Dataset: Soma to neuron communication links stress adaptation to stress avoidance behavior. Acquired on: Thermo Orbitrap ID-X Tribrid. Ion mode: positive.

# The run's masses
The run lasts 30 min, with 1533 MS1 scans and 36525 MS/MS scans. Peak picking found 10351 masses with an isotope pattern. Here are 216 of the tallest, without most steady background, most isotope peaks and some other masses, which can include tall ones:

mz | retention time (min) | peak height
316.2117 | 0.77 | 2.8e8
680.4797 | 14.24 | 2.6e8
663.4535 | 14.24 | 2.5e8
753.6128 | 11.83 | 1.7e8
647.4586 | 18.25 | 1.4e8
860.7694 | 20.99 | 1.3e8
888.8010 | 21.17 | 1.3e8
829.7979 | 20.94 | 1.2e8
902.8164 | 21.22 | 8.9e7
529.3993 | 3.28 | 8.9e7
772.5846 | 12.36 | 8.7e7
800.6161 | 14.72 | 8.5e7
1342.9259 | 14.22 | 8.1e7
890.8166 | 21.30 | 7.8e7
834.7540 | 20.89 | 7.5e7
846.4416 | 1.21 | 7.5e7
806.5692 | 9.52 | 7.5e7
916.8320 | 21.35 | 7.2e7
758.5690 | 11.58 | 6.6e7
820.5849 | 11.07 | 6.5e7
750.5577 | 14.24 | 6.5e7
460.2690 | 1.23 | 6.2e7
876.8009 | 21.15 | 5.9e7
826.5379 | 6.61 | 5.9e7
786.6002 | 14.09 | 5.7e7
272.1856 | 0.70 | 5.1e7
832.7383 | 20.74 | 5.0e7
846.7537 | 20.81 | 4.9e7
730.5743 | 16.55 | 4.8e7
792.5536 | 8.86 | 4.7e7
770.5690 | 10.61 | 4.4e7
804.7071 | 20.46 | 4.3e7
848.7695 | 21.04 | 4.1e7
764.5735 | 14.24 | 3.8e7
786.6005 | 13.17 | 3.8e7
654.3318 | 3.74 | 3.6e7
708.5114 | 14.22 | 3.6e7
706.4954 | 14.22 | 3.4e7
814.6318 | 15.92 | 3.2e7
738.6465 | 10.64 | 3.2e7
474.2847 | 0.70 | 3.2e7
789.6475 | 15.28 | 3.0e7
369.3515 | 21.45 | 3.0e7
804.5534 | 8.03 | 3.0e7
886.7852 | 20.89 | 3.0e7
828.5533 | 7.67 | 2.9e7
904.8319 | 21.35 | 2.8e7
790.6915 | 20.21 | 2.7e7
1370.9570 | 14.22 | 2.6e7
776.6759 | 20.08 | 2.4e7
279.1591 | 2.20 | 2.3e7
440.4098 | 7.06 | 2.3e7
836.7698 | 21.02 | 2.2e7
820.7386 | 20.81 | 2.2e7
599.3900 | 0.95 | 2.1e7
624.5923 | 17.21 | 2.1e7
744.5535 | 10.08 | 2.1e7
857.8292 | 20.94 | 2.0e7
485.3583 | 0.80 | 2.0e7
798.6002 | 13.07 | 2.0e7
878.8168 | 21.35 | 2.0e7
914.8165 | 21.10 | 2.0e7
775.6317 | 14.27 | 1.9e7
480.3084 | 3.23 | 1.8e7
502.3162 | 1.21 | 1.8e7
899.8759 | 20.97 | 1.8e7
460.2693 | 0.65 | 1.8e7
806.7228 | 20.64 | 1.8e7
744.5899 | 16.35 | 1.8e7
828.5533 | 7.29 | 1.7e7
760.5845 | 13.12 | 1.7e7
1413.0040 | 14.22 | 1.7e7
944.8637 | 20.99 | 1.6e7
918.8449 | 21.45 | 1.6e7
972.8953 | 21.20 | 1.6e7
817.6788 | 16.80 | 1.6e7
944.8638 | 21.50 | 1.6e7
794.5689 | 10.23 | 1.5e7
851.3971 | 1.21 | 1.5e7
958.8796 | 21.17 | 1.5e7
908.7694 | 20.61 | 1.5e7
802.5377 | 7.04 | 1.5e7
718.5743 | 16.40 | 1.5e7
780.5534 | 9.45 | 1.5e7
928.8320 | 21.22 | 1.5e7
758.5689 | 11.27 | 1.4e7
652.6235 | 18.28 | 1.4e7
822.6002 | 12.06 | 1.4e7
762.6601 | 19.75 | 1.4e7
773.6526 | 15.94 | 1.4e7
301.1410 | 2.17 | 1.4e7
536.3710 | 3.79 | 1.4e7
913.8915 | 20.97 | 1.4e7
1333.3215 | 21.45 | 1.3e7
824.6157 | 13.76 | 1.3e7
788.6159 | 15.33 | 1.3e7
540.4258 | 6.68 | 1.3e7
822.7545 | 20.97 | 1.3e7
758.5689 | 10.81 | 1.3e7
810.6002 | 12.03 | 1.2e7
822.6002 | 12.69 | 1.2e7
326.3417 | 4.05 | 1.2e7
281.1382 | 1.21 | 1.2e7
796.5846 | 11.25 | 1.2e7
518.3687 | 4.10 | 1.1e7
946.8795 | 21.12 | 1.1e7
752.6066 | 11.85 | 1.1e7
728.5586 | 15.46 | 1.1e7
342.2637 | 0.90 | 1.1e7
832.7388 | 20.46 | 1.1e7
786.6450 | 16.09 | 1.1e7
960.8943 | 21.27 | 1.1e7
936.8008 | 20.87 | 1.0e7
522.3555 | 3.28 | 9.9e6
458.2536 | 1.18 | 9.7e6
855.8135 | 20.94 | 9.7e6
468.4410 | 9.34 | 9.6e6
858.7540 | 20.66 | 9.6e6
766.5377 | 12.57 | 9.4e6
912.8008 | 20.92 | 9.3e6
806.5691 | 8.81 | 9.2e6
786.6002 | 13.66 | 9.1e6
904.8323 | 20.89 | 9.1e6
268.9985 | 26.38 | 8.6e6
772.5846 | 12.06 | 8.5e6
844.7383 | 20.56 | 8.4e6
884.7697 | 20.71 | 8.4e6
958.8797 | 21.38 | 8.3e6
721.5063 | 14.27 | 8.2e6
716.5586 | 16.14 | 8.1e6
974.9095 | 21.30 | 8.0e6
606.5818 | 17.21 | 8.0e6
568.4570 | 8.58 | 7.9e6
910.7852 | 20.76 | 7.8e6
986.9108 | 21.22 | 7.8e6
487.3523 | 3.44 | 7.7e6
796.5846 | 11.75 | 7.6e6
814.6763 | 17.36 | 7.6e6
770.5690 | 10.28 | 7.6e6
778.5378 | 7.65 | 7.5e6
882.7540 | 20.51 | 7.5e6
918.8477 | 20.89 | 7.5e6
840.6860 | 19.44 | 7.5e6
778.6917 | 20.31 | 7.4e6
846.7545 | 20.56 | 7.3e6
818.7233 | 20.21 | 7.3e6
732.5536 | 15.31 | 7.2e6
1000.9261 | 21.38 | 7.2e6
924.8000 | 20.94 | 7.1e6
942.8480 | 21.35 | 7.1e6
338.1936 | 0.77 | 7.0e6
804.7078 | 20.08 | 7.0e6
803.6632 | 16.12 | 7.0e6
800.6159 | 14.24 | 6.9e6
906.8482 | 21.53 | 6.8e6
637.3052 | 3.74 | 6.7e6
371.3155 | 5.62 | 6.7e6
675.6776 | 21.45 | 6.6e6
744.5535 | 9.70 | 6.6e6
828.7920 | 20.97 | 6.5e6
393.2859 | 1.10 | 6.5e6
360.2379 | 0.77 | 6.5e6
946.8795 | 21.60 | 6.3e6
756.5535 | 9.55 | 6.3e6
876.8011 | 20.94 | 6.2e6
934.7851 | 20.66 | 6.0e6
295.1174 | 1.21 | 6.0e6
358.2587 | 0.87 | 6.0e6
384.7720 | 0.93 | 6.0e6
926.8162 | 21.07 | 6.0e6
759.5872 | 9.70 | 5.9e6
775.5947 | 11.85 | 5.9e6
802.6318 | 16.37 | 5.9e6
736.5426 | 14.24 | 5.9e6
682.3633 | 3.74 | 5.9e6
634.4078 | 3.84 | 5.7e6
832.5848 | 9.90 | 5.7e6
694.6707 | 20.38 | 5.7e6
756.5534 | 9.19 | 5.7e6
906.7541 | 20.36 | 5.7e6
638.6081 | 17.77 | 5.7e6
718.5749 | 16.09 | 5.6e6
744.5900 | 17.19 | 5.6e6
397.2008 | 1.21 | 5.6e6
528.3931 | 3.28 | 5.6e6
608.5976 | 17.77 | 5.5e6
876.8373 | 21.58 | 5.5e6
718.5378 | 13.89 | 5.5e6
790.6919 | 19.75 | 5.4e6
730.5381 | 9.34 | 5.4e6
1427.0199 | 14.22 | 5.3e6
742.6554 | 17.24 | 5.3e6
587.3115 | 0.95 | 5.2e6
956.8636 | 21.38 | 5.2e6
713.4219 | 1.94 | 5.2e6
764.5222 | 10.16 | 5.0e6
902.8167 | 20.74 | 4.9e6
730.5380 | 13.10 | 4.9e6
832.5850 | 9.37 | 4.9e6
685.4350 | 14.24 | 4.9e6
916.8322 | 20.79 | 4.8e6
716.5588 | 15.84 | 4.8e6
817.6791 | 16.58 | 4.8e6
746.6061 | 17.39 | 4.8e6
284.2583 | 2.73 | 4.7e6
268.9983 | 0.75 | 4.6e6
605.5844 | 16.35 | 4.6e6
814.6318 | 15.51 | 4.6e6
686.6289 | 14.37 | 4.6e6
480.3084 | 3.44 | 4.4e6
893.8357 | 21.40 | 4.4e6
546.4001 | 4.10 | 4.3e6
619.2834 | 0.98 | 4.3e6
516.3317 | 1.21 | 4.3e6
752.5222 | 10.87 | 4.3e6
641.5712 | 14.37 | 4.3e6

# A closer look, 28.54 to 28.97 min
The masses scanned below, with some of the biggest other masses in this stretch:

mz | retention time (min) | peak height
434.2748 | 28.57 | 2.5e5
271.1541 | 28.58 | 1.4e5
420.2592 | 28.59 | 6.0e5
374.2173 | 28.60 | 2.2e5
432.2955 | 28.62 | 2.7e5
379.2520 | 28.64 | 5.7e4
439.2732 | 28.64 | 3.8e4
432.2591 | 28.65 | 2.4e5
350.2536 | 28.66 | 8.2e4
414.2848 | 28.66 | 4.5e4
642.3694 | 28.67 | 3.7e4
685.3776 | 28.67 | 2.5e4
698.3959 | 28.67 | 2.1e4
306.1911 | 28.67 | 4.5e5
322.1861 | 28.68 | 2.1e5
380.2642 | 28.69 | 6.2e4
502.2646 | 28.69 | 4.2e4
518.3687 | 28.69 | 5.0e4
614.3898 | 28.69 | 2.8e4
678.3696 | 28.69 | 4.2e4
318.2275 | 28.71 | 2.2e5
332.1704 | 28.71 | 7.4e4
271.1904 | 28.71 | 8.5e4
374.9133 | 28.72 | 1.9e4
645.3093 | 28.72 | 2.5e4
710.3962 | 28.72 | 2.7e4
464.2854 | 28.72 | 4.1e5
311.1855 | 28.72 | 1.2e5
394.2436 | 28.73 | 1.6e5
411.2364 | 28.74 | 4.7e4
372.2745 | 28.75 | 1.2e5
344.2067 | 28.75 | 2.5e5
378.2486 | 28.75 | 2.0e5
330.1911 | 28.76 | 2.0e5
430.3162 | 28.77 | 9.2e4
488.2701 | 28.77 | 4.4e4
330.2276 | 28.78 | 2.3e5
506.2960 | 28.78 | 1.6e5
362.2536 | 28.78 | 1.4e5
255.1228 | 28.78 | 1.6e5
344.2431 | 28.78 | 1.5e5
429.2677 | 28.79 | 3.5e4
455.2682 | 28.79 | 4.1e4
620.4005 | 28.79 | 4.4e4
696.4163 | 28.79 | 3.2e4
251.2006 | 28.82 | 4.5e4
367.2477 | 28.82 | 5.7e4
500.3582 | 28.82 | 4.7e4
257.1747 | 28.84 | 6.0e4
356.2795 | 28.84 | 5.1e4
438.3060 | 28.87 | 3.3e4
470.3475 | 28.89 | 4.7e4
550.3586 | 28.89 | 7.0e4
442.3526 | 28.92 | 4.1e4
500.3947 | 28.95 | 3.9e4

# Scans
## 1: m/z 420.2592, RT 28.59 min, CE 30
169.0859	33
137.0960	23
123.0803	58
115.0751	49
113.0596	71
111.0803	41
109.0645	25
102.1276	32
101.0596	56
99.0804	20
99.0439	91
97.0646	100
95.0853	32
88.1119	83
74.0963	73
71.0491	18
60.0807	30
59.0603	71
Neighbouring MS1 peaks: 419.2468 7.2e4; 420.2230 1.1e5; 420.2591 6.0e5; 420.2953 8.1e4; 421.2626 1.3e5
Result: Tentative composition C20H38NO8+.
Peaks: 71.0491 C4H7O+; 95.0853 C7H11+; 97.0646 C6H9O+; 99.0439 C5H7O2+; 99.0804 C6H11O+; 101.0596 C5H9O2+; 109.0645 C7H9O+; 111.0803 C7H11O+; 113.0596 C6H9O2+; 115.0751 C6H11O2+; 123.0803 C8H11O+; 137.0960 C9H13O+; 169.0859 C9H13O3+

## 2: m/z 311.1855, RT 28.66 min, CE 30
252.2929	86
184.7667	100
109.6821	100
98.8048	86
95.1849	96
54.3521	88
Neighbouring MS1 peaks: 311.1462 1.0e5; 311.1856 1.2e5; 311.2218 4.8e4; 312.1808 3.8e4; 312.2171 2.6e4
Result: Tentative composition C17H27O5+. This ion alone may not settle the call. Much of the strong signal is not assigned to this ion. The spectrum may be mixed.

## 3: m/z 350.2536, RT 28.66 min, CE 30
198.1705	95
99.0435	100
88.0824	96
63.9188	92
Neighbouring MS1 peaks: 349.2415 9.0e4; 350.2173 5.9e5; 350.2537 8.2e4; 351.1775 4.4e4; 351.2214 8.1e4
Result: Tentative composition C17H36NO6+. This scan alone may not settle the call. The spectrum may be mixed.

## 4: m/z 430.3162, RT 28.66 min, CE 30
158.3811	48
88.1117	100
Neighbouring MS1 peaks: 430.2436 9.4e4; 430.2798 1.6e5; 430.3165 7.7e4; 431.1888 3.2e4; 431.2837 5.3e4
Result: Tentative composition C23H44NO6+. This scan alone may not settle the call. The spectrum may be mixed.
Peaks: 88.1117 C5H14N+

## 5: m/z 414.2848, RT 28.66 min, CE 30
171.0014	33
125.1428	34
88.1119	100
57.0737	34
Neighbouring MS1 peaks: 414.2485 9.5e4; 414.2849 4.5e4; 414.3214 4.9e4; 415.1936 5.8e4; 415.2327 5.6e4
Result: Tentative composition C22H40NO6+. This ion alone may not settle the call. Much of the strong signal is not assigned to this ion. The spectrum may be mixed.

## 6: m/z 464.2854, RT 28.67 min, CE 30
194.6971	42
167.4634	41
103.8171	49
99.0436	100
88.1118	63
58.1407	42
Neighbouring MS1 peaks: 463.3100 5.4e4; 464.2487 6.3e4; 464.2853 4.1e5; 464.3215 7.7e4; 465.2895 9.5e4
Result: Tentative composition C22H42NO9+. This scan alone may not settle the call. Much of the strong signal is not assigned to this ion.

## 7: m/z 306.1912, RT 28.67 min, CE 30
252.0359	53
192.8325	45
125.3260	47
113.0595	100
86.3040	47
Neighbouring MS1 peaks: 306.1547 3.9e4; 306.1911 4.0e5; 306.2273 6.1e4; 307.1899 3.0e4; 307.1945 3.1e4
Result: Tentative composition C14H28NO6+. This scan alone may not settle the call. Much of the strong signal is not assigned to this ion.

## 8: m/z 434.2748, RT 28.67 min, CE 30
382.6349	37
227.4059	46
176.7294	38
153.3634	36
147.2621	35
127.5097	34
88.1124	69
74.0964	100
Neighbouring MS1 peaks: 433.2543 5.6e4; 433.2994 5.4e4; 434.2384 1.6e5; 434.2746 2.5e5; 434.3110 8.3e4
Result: Tentative composition C21H40NO8+. This scan alone may not settle the call. Much of the strong signal is not assigned to this ion. The spectrum may be mixed.

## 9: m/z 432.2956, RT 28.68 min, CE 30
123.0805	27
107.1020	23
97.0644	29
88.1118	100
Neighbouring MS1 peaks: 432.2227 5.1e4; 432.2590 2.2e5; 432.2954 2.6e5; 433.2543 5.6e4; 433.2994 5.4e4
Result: Tentative composition C22H42NO7+. The spectrum may be mixed.
Peaks: 88.1118 C5H14N+; 97.0644 C6H9O+; 123.0805 C8H11O+

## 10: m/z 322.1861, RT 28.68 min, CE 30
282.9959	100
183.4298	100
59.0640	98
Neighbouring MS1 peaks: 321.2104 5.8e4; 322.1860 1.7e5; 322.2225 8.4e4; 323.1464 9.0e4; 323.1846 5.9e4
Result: Tentative composition C14H28NO7+. This scan alone may not settle the call. Much of the strong signal is not assigned to this ion.

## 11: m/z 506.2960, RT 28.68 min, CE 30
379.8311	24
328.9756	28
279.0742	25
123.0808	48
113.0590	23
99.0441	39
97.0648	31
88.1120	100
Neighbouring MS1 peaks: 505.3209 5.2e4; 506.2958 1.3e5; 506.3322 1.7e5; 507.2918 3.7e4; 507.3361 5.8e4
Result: Fragments with one fitting formula: 99.0441 C5H7O2+, 97.0648 C6H9O+, 88.1120 C5H14N+. Formula: undetermined. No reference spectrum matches. The spectrum may be mixed.

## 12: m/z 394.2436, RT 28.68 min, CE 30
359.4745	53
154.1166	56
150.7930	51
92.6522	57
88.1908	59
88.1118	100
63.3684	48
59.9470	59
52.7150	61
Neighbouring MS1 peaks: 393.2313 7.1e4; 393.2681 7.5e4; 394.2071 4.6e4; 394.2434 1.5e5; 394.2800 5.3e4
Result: Tentative composition C18H36NO8+. This ion alone may not settle the call. Much of the strong signal is not assigned to this ion.

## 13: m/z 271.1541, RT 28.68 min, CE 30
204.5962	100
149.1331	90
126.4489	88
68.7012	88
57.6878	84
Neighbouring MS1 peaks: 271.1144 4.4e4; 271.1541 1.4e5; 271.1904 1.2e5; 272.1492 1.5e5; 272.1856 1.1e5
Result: Tentative composition C14H23O5+. This ion alone may not settle the call. Much of the strong signal is not assigned to this ion. The spectrum may be mixed.

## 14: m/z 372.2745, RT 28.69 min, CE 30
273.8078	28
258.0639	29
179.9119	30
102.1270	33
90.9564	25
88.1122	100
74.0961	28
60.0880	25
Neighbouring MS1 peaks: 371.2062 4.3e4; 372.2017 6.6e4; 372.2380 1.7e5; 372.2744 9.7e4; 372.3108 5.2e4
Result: Tentative composition C20H38NO5+. This scan alone may not settle the call. The spectrum may be mixed.

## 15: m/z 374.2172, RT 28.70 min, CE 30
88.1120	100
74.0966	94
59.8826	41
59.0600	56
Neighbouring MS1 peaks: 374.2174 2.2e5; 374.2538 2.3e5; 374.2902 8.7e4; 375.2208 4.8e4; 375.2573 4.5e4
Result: Tentative composition C18H32NO7+. This scan alone may not settle the call. The spectrum may be mixed.
Peaks: 74.0966 C4H12N+; 88.1120 C5H14N+

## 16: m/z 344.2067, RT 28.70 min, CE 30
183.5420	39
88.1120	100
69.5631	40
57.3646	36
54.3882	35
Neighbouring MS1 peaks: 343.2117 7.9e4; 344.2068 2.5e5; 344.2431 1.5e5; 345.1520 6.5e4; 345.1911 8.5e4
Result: Tentative composition C17H30NO6+. This scan alone may not settle the call. Much of the strong signal is not assigned to this ion. The spectrum may be mixed.

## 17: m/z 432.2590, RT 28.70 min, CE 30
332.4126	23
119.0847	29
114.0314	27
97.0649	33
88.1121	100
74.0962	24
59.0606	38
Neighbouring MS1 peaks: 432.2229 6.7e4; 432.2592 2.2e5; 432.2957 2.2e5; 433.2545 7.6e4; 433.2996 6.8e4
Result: Tentative composition C21H38NO8+. This scan alone may not settle the call. The spectrum may be mixed.
Peaks: 74.0962 C4H12N+; 88.1121 C5H14N+; 97.0649 C6H9O+; 119.0847 C9H11+

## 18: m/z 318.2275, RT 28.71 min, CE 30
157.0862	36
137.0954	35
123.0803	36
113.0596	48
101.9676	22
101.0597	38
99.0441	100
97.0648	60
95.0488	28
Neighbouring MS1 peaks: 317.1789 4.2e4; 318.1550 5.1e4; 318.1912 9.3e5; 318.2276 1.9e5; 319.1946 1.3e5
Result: Tentative composition C16H32NO5+. The spectrum may be mixed.
Peaks: 95.0488 C6H7O+; 97.0648 C6H9O+; 99.0441 C5H7O2+; 101.0597 C5H9O2+; 113.0596 C6H9O2+; 123.0803 C8H11O+; 137.0954 C9H13O+; 157.0862 C8H13O3+

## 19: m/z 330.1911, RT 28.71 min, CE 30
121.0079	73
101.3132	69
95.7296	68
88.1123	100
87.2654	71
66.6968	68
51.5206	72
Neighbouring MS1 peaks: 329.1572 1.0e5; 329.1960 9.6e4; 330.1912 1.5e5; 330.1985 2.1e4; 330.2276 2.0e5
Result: The ion is C16H28NO6+. This scan alone may not settle the call. Much of the strong signal is not assigned to this ion. The spectrum may be mixed.

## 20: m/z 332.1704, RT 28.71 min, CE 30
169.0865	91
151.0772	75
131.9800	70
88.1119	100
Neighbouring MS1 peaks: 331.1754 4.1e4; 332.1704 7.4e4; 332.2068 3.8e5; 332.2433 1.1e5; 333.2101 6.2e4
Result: Tentative composition C15H26NO7+. The spectrum may be mixed.
Peaks: 169.0865 C9H13O3+

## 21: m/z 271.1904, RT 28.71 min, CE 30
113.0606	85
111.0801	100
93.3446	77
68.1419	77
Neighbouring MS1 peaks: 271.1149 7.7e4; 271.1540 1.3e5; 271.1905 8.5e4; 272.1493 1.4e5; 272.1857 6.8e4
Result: Tentative composition C15H27O4+. This scan alone may not settle the call. The spectrum may be mixed.

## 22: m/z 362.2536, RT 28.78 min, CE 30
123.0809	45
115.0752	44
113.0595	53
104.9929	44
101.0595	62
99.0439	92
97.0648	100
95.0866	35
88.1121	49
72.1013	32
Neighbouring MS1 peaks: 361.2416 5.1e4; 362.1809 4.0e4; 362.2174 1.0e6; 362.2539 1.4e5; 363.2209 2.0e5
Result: The ion is C18H36NO6+.
Peaks: 88.1121 C5H14N+; 97.0648 C6H9O+; 99.0439 C5H7O2+; 101.0595 C5H9O2+; 113.0595 C6H9O2+; 115.0752 C6H11O2+; 123.0809 C8H11O+

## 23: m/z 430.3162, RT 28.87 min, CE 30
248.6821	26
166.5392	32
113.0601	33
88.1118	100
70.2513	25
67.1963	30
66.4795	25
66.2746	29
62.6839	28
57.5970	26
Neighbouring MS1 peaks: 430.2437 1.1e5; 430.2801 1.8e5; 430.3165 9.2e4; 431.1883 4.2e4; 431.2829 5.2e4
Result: Tentative composition C23H44NO6+. This scan alone may not settle the call. Much of the strong signal is not assigned to this ion. The spectrum may be mixed.

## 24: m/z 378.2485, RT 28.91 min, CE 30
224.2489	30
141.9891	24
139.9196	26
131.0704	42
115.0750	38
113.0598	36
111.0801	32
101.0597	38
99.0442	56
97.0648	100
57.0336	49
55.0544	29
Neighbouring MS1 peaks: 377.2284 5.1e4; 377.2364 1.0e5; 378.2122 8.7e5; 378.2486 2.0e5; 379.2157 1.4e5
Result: Tentative composition C18H36NO7+. The spectrum may be mixed.
Peaks: 55.0544 C4H7+; 57.0336 C3H5O+; 97.0648 C6H9O+; 99.0442 C5H7O2+; 101.0597 C5H9O2+; 111.0801 C7H11O+; 113.0598 C6H9O2+; 115.0750 C6H11O2+; 131.0704 C6H11O3+

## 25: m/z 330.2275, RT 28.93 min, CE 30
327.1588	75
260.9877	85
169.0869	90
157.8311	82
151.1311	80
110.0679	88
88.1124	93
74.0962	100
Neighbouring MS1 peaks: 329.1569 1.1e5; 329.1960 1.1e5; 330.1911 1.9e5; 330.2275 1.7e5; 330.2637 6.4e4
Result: Tentative composition C17H32NO5+. Much of the strong signal is not assigned to this ion. The spectrum may be mixed.

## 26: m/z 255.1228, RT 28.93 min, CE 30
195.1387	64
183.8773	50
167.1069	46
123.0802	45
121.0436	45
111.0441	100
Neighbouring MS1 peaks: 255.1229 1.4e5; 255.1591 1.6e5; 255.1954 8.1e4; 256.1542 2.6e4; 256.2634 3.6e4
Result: The ion is C13H19O5+. This ion alone may not settle the call.
Peaks: 111.0441 C6H7O2+; 123.0802 C8H11O+; 167.1069 C10H15O2+ (C3H4O3 lost)

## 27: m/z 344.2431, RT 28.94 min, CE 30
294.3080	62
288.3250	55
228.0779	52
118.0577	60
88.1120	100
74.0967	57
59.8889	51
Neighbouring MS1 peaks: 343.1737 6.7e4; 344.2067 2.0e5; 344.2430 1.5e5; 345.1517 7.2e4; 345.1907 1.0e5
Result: Tentative composition C18H34NO5+. Much of the strong signal is not assigned to this ion. The spectrum may be mixed.

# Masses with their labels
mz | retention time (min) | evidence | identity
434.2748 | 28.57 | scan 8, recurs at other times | tentatively C21H40NO8+ (the spectrum may be mixed) (perhaps background, or a peak's tail)
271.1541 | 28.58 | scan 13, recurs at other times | tentatively C14H23O5+ (the spectrum may be mixed) (perhaps background, or a peak's tail)
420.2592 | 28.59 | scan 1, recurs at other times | tentatively C20H38NO8+ (perhaps background, or a peak's tail)
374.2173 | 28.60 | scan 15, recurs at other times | tentatively C18H32NO7+ (the spectrum may be mixed) (perhaps background, or a peak's tail)
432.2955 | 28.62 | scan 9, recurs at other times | tentatively C22H42NO7+ (the spectrum may be mixed) (perhaps background, or a peak's tail)
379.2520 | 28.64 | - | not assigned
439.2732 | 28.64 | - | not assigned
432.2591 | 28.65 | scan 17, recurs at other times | tentatively C21H38NO8+ (the spectrum may be mixed) (perhaps background, or a peak's tail)
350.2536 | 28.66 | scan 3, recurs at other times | tentatively C17H36NO6+ (the spectrum may be mixed) (perhaps background, or a peak's tail)
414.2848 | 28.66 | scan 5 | tentatively C22H40NO6+ (the spectrum may be mixed)
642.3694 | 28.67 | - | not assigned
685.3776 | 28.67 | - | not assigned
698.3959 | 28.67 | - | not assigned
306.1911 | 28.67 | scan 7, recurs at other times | tentatively C14H28NO6+ (the spectrum may be mixed) (perhaps background, or a peak's tail)
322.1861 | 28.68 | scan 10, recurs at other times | tentatively C14H28NO7+ (the spectrum may be mixed) (perhaps background, or a peak's tail)
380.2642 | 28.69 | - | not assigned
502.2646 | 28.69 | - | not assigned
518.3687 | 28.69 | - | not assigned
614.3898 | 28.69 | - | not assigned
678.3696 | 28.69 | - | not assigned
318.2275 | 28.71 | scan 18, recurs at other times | tentatively C16H32NO5+ (the spectrum may be mixed) (perhaps background, or a peak's tail)
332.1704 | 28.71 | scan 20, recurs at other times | tentatively C15H26NO7+ (the spectrum may be mixed) (perhaps background, or a peak's tail)
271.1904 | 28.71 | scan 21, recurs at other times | tentatively C15H27O4+ (the spectrum may be mixed) (perhaps background, or a peak's tail)
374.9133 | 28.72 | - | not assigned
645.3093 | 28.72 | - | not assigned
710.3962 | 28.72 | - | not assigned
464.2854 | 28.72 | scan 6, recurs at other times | tentatively C22H42NO9+ (the spectrum may be mixed) (perhaps background, or a peak's tail)
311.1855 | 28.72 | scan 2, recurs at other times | tentatively C17H27O5+ (the spectrum may be mixed) (perhaps background, or a peak's tail)
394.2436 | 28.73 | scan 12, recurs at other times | tentatively C18H36NO8+ (the spectrum may be mixed) (perhaps background, or a peak's tail)
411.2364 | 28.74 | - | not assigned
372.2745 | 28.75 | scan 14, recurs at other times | tentatively C20H38NO5+ (the spectrum may be mixed) (perhaps background, or a peak's tail)
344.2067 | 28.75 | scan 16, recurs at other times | tentatively C17H30NO6+ (the spectrum may be mixed) (perhaps background, or a peak's tail)
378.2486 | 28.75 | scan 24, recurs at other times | tentatively C18H36NO7+ (the spectrum may be mixed) (perhaps background, or a peak's tail)
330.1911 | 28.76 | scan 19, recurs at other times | probably C16H28NO6+ (the spectrum may be mixed) (perhaps background, or a peak's tail)
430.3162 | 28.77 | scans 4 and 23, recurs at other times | tentatively C23H44NO6+ (the spectrum may be mixed) (perhaps background, or a peak's tail)
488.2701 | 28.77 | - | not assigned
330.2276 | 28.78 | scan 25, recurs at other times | tentatively C17H32NO5+ (the spectrum may be mixed) (perhaps background, or a peak's tail)
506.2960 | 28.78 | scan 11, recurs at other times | not assigned (perhaps background, or a peak's tail)
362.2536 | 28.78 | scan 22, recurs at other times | C18H36NO6+ (perhaps background, or a peak's tail)
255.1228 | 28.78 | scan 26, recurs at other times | probably C13H19O5+ (perhaps background, or a peak's tail)
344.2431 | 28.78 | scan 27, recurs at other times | tentatively C18H34NO5+ (the spectrum may be mixed) (perhaps background, or a peak's tail)
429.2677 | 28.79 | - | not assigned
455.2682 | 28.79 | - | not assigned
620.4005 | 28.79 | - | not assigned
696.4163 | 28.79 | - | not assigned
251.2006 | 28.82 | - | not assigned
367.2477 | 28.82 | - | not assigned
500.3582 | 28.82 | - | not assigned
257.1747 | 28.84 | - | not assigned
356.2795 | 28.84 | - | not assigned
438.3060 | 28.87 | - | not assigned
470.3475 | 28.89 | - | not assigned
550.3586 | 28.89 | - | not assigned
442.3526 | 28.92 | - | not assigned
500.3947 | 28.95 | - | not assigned